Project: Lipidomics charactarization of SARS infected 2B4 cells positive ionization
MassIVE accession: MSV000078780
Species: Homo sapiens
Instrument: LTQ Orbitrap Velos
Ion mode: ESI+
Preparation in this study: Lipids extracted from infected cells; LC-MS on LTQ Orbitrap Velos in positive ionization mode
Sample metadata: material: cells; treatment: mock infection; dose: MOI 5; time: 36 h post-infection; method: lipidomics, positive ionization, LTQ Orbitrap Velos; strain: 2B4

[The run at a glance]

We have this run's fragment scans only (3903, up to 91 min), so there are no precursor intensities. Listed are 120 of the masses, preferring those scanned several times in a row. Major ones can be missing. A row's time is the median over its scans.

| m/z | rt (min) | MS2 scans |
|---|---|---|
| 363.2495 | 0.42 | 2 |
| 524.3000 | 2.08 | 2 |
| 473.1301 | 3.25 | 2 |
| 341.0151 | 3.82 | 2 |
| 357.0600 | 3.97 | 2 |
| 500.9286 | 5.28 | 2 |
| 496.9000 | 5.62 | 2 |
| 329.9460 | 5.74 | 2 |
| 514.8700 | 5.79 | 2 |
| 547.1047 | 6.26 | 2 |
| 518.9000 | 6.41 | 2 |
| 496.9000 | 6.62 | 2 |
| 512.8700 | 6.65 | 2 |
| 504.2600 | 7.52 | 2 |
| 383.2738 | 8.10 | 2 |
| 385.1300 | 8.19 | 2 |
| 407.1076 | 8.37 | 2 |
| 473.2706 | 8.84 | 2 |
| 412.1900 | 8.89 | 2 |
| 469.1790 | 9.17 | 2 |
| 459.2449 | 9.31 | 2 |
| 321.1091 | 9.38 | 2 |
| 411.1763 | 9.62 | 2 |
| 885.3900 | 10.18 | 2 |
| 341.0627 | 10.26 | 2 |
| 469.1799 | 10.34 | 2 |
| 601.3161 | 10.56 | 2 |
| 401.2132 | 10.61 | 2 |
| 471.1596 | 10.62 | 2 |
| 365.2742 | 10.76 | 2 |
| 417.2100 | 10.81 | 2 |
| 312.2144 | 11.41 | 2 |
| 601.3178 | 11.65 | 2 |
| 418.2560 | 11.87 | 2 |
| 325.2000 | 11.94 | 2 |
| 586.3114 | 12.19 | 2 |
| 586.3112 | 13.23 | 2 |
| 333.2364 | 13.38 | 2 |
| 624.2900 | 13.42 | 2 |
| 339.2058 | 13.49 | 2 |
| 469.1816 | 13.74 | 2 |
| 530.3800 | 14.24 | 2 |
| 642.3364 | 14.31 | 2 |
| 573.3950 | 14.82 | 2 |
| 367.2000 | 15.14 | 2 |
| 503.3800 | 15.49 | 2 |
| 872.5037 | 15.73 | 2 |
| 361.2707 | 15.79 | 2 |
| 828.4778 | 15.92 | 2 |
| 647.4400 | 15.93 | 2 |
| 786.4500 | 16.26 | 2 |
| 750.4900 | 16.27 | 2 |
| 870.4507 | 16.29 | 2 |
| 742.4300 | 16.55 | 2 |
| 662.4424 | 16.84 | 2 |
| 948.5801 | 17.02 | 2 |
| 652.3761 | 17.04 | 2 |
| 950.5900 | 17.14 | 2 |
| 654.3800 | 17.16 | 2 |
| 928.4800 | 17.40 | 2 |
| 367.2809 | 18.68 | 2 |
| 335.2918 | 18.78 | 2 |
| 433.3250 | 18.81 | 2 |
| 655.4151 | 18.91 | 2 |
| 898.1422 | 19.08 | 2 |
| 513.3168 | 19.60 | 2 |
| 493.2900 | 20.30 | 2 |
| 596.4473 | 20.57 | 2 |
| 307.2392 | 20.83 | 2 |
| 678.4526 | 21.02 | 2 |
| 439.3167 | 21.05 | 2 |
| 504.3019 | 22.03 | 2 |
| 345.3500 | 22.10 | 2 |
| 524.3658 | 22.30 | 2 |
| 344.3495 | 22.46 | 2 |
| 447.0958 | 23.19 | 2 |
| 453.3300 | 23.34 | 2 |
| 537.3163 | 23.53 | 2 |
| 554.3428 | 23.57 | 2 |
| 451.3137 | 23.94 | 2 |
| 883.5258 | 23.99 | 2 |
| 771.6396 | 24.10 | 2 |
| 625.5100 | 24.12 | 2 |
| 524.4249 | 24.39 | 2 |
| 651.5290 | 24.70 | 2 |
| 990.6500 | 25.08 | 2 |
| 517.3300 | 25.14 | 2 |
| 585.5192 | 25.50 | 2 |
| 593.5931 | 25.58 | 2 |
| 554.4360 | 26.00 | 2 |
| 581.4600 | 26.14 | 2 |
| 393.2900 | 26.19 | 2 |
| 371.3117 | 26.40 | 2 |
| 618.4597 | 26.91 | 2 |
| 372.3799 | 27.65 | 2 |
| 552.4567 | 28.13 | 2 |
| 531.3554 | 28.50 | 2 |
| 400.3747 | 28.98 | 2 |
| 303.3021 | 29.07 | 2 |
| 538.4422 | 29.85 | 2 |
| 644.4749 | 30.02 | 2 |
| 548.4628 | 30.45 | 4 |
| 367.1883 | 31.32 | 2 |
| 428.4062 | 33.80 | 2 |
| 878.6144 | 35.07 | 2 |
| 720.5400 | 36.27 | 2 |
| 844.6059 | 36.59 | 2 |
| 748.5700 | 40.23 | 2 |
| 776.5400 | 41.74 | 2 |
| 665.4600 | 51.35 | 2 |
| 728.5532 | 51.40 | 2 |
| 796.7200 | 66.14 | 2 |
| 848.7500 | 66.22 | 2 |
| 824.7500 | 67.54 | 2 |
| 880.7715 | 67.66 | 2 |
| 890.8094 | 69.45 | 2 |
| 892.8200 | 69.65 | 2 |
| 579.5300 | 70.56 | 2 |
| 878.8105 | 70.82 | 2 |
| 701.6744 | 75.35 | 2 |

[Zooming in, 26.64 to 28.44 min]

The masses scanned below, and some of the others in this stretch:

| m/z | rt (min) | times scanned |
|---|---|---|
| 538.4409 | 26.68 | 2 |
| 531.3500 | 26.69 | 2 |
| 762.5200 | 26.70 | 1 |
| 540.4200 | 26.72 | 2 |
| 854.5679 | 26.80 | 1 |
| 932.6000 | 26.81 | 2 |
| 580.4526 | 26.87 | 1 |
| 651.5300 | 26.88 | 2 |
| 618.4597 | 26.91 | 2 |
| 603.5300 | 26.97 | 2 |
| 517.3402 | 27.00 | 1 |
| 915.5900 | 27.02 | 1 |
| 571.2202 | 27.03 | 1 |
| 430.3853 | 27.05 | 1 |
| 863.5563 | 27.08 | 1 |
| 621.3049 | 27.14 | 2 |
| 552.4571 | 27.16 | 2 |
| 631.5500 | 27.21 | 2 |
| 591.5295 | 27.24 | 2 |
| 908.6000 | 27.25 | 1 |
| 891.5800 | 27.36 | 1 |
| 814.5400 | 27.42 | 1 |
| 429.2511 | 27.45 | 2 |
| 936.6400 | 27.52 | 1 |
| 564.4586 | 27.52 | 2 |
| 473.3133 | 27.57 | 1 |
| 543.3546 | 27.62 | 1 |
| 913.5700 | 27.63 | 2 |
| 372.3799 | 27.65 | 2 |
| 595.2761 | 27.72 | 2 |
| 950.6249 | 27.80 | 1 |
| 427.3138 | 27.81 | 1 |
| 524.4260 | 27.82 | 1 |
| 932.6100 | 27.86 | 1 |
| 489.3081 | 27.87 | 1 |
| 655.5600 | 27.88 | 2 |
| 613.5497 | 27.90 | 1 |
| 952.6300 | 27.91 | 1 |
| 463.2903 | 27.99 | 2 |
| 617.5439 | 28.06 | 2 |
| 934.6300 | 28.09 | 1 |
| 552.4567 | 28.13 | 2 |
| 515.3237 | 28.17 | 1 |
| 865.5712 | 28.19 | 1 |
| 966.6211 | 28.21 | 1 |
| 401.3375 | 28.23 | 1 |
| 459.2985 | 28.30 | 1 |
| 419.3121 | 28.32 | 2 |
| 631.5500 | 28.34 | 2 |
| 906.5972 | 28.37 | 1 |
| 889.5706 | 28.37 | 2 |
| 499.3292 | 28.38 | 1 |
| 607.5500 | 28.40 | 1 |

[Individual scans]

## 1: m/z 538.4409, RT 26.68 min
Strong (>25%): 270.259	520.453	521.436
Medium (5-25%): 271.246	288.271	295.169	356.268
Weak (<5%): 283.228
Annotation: Best ion formula, uncertain: C32H60NO5+. A better scan would help confirm this.

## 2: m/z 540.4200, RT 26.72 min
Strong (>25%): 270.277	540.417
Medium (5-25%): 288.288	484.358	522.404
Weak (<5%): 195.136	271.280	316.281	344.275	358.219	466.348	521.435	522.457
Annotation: Mass differences fit C4H8 to 484.358. Tentative formulas, best first: C31H58NO6+, score 0.44.

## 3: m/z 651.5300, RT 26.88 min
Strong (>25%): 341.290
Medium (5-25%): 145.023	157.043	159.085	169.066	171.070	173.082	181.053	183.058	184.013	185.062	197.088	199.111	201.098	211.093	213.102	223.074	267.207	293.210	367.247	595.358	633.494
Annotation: The ion is C43H71O4+. A better scan would help confirm this. Much of the strong signal is not assigned to this ion.

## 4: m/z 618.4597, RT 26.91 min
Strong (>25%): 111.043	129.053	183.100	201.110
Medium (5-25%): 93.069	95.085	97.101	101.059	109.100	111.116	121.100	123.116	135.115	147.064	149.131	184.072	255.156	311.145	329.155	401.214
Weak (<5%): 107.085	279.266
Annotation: Low-mass fragments fit 149.131 C11H17+, 135.115 C10H15+, 129.053 C6H9O3+, 123.116 C9H15+, 121.100 C9H13+, 111.116 C8H15+, 111.043 C6H7O2+, 109.100 C8H13+, 101.059 C5H9O2+, 97.101 C7H13+, 95.085 C7H11+, 93.069 C7H9+.

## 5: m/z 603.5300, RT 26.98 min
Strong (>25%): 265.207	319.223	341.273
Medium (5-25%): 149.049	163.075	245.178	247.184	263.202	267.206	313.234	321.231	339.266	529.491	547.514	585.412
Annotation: Best ion formula, uncertain: C39H71O4+.

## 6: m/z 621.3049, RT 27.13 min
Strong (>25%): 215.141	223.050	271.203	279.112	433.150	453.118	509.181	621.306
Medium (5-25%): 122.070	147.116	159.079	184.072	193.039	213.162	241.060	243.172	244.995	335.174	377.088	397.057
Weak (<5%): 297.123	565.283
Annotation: C33H51O7P2+; most likely C33H50O7P2 as [M+H]+. No structure assigned. Estimated probability 0.96. Likely class: Benzene and substituted derivatives.
Peak assignments: 621.306 C33H51O7P2+ (precursor); 509.181 C25H35O7P2+; 453.118 C21H27O7P2+; 433.150 C19H31O7P2+; 397.057 C17H19O7P2+; 377.088 C15H23O7P2+; 335.174 C19H28O3P+; 297.123 C15H22O4P+; 279.112 C15H20O3P+; 271.203 C19H27O+; 244.995 C5H11O7P2+; 243.172 C17H23O+; 241.060 C11H14O4P+; 223.050 C11H12O3P+; 215.141 C15H19O+; 213.162 C16H21+; 159.079 C11H11O+; 147.116 C11H15+

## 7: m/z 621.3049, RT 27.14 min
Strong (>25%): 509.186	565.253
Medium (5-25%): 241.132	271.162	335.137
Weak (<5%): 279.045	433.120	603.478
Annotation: The ion is C33H51O7P2+. A better scan would help confirm this.

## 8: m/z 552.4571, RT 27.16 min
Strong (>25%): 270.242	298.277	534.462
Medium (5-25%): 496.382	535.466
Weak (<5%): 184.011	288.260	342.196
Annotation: Best ion formula, uncertain: C33H62NO5+. A better scan would help confirm this.

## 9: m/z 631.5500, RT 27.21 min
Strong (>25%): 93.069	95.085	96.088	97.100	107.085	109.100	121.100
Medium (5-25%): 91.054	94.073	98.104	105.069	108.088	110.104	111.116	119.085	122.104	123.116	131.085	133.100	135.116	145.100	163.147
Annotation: Low-mass fragments fit 163.147 C12H19+, 145.100 C11H13+, 135.116 C10H15+, 133.100 C10H13+, 131.085 C10H11+, 123.116 C9H15+, 121.100 C9H13+, 119.085 C9H11+, 111.116 C8H15+, 109.100 C8H13+, 107.085 C8H11+, 105.069 C8H9+, 97.100 C7H13+, 95.085 C7H11+, 93.069 C7H9+, 91.054 C7H7+. Tentative formulas, best first: C43H71N2O+, score 0.31.

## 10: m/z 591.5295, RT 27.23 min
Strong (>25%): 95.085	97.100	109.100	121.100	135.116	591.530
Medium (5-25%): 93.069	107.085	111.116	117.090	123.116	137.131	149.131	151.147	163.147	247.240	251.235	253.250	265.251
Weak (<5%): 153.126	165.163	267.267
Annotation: The ion is C38H71O4+. Estimated probability 1.00. Likely class: Glycerolipids.
Peak assignments: 591.530 C38H71O4+ (precursor); 267.267 C18H35O+; 265.251 C18H33O+; 253.250 C17H33O+; 251.235 C17H31O+; 247.240 C18H31+; 165.163 C12H21+; 163.147 C12H19+; 153.126 C10H17O+; 151.147 C11H19+; 149.131 C11H17+; 137.131 C10H17+; 135.116 C10H15+; 123.116 C9H15+; 121.100 C9H13+; 117.090 C6H13O2+; 111.116 C8H15+; 109.100 C8H13+; 107.085 C8H11+; 97.100 C7H13+; 95.085 C7H11+; 93.069 C7H9+

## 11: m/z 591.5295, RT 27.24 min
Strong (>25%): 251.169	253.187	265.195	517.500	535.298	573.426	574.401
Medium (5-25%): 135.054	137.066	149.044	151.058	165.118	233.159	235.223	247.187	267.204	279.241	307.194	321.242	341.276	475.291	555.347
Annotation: The ion is C38H71O4+. A better scan would help confirm this.

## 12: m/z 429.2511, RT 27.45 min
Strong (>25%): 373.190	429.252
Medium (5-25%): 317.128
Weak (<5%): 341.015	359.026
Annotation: Mass differences fit C4H8 to 373.190. Tentative formulas, best first: C26H38O3P+, score 0.17.

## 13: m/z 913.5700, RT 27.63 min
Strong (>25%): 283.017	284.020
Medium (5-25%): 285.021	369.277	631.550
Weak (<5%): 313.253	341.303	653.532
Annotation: C47H87NaO13P+; most likely C47H87O13P as [M+Na]+. No structure assigned. Estimated probability 0.81. Likely class: Glycerophospholipids.
Peak assignments: 653.532 C39H73O7+; 369.277 C25H37O2+; 341.303 C21H41O3+; 283.017 C6H13NaO9P+

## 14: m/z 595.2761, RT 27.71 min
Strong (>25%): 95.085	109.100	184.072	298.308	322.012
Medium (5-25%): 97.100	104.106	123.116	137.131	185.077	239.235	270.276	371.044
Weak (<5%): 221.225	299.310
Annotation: Low-mass fragments fit 137.131 C10H17+, 123.116 C9H15+, 109.100 C8H13+, 104.106 C5H14NO+, 97.100 C7H13+, 95.085 C7H11+.

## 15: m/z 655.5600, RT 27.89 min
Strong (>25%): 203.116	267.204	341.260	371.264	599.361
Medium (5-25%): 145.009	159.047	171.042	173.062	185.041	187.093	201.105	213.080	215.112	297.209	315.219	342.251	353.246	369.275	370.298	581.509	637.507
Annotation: The ion is C43H75O4+. A better scan would help confirm this. Much of the strong signal is not assigned to this ion.

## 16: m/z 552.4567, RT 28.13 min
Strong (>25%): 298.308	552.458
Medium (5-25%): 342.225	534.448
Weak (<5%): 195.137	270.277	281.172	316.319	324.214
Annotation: Best ion formula, uncertain: C33H62NO5+. A better scan would help confirm this. Estimated probability 0.77.
Peak assignments: 552.458 C33H62NO5+ (precursor); 534.448 C33H60NO4+; 342.225 C18H32NO5+; 324.214 C18H30NO4+; 316.319 C19H42NO2+; 298.308 C19H40NO+; 281.172 C16H25O4+; 270.277 C17H36NO+; 195.137 C12H19O2+

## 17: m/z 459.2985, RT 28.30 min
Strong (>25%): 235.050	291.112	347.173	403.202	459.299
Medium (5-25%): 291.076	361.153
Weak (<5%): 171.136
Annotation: C28H44O3P+; most likely C28H43O3P as [M+H]+. No structure assigned.

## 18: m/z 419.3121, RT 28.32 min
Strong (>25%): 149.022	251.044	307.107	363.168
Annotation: C26H43O4+; most likely C26H42O4 as [M+H]+. No structure assigned. Much of the strong signal is not assigned to this ion.

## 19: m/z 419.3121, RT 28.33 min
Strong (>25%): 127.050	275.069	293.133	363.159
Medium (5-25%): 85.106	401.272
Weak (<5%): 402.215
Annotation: The ion is C26H43O4+. A better scan would help confirm this. Much of the strong signal is not assigned to this ion.

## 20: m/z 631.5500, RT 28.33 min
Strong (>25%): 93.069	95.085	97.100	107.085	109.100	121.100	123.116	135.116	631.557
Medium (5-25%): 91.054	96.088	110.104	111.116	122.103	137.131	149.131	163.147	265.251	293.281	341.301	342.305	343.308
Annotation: Low-mass fragments fit 163.147 C12H19+, 149.131 C11H17+, 137.131 C10H17+, 135.116 C10H15+, 123.116 C9H15+, 121.100 C9H13+, 111.116 C8H15+, 109.100 C8H13+, 107.085 C8H11+, 97.100 C7H13+, 95.085 C7H11+, 93.069 C7H9+, 91.054 C7H7+. Tentative formulas, best first: C43H71N2O+, score 0.13.

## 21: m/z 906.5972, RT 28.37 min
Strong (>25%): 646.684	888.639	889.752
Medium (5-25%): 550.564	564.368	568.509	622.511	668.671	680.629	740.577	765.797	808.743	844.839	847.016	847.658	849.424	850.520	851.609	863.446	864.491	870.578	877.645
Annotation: Best ion formula, uncertain: C47H89NO13P+. This ion alone may not settle the call. Much of the strong signal is not assigned to this ion.

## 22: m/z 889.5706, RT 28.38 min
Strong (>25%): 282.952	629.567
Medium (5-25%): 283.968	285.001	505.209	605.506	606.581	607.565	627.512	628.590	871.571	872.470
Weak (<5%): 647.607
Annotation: A weak lead: PI 38:3, C47H85O13P, [M+H]+. A better scan would help confirm this. Estimated probability 0.69.
Peak assignments: 629.567 C38H77O6+; 628.590 C46H76+•; 627.512 C37H71O7+

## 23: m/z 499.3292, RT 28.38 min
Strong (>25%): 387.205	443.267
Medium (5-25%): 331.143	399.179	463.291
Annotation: Mass differences fit C4H8 to 443.267. Tentative formulas, best first: C31H48O3P+, score 0.11.

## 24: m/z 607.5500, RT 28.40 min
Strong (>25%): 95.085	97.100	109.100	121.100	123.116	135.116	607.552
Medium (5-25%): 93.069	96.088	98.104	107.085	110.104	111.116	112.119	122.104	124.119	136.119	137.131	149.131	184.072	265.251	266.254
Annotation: Low-mass fragments fit 149.131 C11H17+, 137.131 C10H17+, 135.116 C10H15+, 123.116 C9H15+, 121.100 C9H13+, 111.116 C8H15+, 109.100 C8H13+, 107.085 C8H11+, 97.100 C7H13+, 95.085 C7H11+, 93.069 C7H9+.

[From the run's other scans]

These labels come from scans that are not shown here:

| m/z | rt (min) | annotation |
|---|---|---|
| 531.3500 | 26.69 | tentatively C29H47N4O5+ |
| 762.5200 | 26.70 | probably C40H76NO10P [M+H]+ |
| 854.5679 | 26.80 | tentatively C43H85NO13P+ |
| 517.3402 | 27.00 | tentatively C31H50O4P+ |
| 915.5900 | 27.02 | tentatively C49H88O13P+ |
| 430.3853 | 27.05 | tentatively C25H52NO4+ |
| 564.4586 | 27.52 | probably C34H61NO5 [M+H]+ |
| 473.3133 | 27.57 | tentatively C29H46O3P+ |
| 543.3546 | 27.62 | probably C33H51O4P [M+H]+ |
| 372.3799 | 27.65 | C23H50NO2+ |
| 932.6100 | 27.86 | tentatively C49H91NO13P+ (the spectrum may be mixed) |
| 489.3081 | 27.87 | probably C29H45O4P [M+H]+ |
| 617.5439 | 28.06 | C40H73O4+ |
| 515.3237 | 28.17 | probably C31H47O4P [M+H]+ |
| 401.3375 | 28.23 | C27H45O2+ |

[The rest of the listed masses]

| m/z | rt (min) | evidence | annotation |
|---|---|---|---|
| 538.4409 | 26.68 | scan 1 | tentatively C32H60NO5+ |
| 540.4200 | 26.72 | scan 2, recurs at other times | unknown (perhaps background, or a peak's tail) |
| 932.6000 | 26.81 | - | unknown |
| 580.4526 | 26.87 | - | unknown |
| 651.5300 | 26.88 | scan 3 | probably C43H71O4+ (the spectrum may be mixed) |
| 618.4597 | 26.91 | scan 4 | unknown |
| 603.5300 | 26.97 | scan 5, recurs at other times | tentatively C39H71O4+ (perhaps background, or a peak's tail) |
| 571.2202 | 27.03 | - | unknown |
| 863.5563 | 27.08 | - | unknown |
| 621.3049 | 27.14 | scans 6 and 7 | probably C33H50O7P2 [M+H]+ |
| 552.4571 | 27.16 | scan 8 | tentatively C33H62NO5+ |
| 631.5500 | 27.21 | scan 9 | unknown |
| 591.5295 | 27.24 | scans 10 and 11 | C38H71O4+ |
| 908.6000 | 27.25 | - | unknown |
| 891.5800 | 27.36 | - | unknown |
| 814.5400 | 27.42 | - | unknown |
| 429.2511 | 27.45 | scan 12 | unknown |
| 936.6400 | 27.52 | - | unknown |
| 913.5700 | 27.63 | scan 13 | probably C47H87O13P [M+Na]+ |
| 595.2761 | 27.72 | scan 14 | unknown |
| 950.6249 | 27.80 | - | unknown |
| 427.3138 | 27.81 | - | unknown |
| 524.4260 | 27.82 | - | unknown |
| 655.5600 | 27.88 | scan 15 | probably C43H75O4+ (the spectrum may be mixed) |
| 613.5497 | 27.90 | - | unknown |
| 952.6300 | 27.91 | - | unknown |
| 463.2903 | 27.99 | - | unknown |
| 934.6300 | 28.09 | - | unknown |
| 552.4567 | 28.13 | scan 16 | tentatively C33H62NO5+ |
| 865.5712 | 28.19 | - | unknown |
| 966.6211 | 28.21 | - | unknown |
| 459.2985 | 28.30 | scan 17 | probably C28H43O3P [M+H]+ |
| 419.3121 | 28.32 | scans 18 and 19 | probably C26H42O4 [M+H]+ (the spectrum may be mixed) |
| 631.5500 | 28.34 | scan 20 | unknown |
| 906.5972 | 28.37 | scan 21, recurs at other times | tentatively C47H89NO13P+ (the spectrum may be mixed) (perhaps background, or a peak's tail) |
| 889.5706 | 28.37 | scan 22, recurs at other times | tentatively PI 38:3, C47H85O13P [M+H]+ (perhaps background, or a peak's tail) |
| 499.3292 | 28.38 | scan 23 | unknown |
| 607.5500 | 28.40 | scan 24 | unknown |